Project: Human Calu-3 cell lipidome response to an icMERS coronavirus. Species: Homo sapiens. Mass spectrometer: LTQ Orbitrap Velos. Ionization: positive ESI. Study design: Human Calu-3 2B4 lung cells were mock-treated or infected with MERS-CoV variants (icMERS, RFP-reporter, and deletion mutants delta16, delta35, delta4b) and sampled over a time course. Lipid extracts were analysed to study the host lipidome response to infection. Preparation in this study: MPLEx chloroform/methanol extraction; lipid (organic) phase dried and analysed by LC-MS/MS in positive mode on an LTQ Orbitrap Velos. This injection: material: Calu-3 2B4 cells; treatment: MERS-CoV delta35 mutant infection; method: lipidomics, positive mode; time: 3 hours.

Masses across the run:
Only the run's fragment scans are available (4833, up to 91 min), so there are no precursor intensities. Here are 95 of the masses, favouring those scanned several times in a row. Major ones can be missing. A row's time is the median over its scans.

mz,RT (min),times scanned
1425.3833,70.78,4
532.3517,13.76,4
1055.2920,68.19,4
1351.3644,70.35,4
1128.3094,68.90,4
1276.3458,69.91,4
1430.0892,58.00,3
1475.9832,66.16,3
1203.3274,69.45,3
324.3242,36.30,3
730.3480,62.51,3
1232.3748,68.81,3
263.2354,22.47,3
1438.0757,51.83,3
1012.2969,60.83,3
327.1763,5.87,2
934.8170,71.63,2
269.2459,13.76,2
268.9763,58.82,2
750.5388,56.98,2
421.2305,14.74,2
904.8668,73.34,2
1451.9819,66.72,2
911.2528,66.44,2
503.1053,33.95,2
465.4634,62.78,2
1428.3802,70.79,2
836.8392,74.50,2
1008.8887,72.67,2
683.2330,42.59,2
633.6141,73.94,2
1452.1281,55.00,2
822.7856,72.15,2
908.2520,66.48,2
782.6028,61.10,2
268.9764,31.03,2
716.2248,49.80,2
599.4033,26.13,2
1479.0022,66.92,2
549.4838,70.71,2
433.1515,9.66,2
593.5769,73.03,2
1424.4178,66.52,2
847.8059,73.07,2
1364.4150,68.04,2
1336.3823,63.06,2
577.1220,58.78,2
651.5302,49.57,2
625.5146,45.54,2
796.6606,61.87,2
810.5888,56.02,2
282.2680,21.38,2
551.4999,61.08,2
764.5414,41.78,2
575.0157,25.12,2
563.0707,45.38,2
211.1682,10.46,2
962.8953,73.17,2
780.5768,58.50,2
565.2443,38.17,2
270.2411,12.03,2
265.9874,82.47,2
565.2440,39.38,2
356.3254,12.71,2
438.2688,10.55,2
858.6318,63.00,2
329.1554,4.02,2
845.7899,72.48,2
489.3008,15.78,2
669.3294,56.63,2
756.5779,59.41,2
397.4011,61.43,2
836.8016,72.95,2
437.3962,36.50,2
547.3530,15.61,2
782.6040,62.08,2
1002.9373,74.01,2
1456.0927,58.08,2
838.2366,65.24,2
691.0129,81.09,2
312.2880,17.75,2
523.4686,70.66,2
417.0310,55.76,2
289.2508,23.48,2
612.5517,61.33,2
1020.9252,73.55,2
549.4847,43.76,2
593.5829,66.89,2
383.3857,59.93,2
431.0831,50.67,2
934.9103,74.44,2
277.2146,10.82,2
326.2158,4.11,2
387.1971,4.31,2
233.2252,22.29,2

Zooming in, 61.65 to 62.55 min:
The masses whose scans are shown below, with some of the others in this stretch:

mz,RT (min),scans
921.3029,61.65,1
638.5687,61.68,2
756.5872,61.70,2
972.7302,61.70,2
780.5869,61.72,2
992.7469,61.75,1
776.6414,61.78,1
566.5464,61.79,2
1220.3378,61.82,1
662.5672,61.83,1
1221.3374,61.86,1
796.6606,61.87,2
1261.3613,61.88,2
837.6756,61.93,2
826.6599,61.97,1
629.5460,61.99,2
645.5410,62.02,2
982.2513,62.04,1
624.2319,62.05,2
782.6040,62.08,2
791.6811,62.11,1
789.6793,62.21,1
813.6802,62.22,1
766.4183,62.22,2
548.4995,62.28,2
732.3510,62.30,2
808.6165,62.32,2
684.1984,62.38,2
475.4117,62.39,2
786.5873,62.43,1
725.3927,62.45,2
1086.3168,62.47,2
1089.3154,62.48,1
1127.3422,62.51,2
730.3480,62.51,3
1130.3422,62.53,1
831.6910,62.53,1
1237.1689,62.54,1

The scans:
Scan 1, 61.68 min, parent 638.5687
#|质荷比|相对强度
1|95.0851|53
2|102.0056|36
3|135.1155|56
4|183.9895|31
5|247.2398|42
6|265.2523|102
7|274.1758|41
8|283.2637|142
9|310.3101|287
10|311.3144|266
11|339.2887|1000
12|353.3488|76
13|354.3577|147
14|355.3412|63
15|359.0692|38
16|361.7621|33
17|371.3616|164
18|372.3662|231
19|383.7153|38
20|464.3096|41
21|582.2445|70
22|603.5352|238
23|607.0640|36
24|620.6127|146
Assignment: Ion formula C39H76NO5+; adduct and structure open. (p = 1.00). Class: Glycerolipids.
Assigned peaks:
  m/z 603.5352 C39H71O4+ loss of H2O + NH3
  m/z 339.2887 C21H39O3+
  m/z 310.3101 C20H40NO+
  m/z 265.2523 C18H33O+
  m/z 135.1155 C10H15+
  m/z 95.0851 C7H11+

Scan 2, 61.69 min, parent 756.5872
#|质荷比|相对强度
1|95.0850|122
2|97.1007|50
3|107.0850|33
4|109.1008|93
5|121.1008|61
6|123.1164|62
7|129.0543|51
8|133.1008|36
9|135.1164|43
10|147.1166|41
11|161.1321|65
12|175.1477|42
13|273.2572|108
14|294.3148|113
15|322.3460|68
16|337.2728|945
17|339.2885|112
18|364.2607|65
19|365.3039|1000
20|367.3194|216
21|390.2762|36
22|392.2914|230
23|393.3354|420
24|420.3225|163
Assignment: Ion formula C43H83NO7P+; adduct and structure open. (p = 1.00). Class: Glycerophospholipids.
Assigned peaks:
  m/z 420.3225 C22H47NO4P+
  m/z 393.3354 C25H45O3+
  m/z 392.2914 C20H43NO4P+
  m/z 367.3194 C23H43O3+
  m/z 365.3039 C23H41O3+
  m/z 364.2607 C18H39NO4P+
  m/z 339.2885 C21H39O3+
  m/z 337.2728 C21H37O3+
  m/z 322.3460 C22H44N+
  m/z 294.3148 C20H40N+
  m/z 273.2572 C20H33+
  m/z 175.1477 C13H19+
  m/z 161.1321 C12H17+
  m/z 147.1166 C11H15+
  m/z 135.1164 C10H15+
  m/z 129.0543 C6H9O3+
  m/z 123.1164 C9H15+
  m/z 121.1008 C9H13+
  m/z 109.1008 C8H13+
  m/z 97.1007 C7H13+
  m/z 95.0850 C7H11+

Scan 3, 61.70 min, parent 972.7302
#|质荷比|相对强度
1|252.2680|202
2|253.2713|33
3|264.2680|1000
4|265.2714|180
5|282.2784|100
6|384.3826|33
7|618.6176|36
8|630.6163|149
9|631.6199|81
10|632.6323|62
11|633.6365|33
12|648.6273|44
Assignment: C54H102NO13+; most likely C54H101NO13 as [M+H]+. No structure assigned. (p = 0.98). Class: Sphingolipids.
Assigned peaks:
  m/z 648.6273 C42H82NO3+
  m/z 632.6323 C42H82NO2+
  m/z 630.6163 C42H80NO2+
  m/z 282.2784 C18H36NO+
  m/z 264.2680 C18H34N+
  m/z 252.2680 C17H34N+

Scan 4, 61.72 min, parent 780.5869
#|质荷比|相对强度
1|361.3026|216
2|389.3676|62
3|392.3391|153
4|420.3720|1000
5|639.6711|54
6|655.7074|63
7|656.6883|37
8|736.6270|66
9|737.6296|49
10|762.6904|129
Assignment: Ion formula C45H83NO7P+; adduct and structure open. (p = 0.98) Class: Glycerophospholipids. A better scan would help confirm this.

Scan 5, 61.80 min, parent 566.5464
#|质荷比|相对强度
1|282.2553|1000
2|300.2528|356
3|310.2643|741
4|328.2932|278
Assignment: C36H72NO3+; most likely C36H71NO3 as [M+H]+. No structure assigned. (p = 0.92). Class: Fatty Acyls. A better scan would help confirm this.
Assigned peaks:
  m/z 300.2528 C17H34NO3+

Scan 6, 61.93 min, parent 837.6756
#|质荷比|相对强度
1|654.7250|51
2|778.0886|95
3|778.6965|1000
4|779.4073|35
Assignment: Ion formula C47H95N2NaO6P+; adduct and structure open. A better scan would help confirm this.

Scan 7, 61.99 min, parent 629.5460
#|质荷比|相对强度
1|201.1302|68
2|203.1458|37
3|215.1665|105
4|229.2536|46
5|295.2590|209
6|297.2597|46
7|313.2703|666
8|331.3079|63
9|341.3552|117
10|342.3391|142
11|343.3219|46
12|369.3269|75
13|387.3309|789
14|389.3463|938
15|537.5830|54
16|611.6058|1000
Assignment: Ion formula C41H73O4+; adduct and structure open. A better scan would help confirm this. Much of the strong signal is not assigned to this ion.

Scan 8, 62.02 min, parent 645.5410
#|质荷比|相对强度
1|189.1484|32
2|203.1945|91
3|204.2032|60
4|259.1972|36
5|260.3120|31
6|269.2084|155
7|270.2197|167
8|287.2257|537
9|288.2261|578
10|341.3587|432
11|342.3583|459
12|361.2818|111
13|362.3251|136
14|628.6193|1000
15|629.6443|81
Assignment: Best ion formula, uncertain: C41H73O5+. A better scan would help confirm this. Much of the strong signal is not assigned to this ion.

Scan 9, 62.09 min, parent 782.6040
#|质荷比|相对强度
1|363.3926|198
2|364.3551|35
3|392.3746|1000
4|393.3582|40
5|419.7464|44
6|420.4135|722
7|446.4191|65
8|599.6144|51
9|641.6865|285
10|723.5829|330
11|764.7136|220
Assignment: Best ion formula, uncertain: C45H85NO7P+. A better scan would help confirm this. Much of the strong signal is not assigned to this ion.

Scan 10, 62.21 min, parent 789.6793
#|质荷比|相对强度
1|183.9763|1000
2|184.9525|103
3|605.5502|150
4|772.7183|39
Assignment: Best ion formula, uncertain: C45H94N2O6P+. Another ion of the same compound would help confirm this.

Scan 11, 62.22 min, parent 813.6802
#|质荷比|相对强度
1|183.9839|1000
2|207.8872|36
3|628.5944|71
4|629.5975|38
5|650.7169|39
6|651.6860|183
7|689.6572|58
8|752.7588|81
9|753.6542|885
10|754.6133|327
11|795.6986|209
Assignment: Best ion formula, uncertain: C47H94N2O6P+. Another ion of the same compound would help confirm this.

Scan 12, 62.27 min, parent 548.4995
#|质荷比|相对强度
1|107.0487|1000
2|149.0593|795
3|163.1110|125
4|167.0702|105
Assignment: Likely Irganox 1076, CCCCCCCCCCCCCCCCCCOC(=O)CCc1cc(C(C)(C)C)c(O)c(C(C)(C)C)c1 or a close isomer (C35H62O3, [M+NH4]+). (p = 0.82). Class: Fatty Acyls.
Assigned peaks:
  m/z 167.0702 C9H11O3+
  m/z 163.1110 C11H15O+
  m/z 149.0593 C9H9O2+
  m/z 107.0487 C7H7O+

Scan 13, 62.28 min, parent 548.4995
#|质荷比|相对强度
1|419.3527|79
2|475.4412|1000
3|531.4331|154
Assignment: Ion formula C35H66NO3+; adduct and structure open. A better scan would help confirm this.

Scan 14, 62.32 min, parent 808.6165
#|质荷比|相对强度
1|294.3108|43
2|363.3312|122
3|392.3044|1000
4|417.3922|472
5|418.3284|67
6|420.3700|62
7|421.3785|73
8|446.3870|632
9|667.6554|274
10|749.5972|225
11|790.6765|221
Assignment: Ion formula C47H87NO7P+; adduct and structure open. A better scan would help confirm this. (p = 0.96).
Assigned peaks:
  m/z 421.3785 C24H54O3P+
  m/z 417.3922 C25H53O4+

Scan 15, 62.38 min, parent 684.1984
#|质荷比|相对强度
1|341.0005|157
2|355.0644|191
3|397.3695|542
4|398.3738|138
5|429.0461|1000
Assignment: Reads as siloxane background ion. A better scan would help confirm this. (p = 0.93)

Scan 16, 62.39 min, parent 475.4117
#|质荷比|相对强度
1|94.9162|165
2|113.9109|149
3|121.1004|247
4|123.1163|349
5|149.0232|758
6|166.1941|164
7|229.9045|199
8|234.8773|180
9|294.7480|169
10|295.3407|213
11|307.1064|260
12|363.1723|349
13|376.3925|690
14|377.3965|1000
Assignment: Best ion formula, uncertain: C31H55O3+. A better scan would help confirm this.

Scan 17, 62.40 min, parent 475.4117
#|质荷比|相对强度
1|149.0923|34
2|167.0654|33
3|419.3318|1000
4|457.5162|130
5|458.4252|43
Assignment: Best ion formula, uncertain: C31H55O3+. A better scan would help confirm this. Much of the strong signal is not assigned to this ion.

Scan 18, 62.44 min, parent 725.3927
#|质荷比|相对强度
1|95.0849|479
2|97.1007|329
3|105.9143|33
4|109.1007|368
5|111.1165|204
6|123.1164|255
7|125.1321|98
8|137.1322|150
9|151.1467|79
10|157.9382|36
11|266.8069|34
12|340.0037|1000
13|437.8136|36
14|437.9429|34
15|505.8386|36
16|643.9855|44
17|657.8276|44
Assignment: Small ions: 137.1322 C10H17+, 125.1321 C9H17+, 123.1164 C9H15+, 111.1165 C8H15+, 109.1007 C8H13+, 97.1007 C7H13+, 95.0849 C7H11+. Formula: undetermined. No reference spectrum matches.

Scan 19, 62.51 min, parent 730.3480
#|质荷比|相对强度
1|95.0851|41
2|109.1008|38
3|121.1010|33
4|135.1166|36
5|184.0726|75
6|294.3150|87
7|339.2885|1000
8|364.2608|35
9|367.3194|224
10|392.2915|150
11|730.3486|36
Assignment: Formula candidates: C49H48NO5+, score 0.09. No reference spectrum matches.

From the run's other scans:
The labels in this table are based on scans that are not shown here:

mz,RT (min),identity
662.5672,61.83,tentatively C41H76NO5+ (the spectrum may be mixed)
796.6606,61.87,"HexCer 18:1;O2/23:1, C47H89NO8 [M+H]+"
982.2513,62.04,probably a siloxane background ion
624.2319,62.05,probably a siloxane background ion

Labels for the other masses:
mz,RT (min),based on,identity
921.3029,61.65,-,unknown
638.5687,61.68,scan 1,C39H76NO5+
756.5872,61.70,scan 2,C43H83NO7P+
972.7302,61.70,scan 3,probably C54H101NO13 [M+H]+
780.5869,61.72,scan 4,probably C45H83NO7P+
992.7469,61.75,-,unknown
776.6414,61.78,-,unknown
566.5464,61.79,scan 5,probably C36H71NO3 [M+H]+
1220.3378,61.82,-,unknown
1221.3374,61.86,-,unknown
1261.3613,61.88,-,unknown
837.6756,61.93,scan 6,probably C47H95N2NaO6P+
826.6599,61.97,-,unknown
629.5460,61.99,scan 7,probably C41H73O4+ (the spectrum may be mixed)
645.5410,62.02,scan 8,tentatively C41H73O5+ (the spectrum may be mixed)
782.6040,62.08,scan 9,tentatively C45H85NO7P+ (the spectrum may be mixed)
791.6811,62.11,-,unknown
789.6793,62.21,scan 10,tentatively C45H94N2O6P+
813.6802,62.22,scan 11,tentatively C47H94N2O6P+
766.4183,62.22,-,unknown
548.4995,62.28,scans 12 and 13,"likely Irganox 1076 or an isomer, C35H62O3 [M+NH4]+, usually a lab contaminant"
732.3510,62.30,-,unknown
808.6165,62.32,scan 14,probably C47H87NO7P+
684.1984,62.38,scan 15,probably a siloxane background ion
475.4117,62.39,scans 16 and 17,tentatively C31H55O3+
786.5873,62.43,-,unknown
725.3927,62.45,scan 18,unknown
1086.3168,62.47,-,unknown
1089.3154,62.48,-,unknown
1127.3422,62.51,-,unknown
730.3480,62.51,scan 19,unknown
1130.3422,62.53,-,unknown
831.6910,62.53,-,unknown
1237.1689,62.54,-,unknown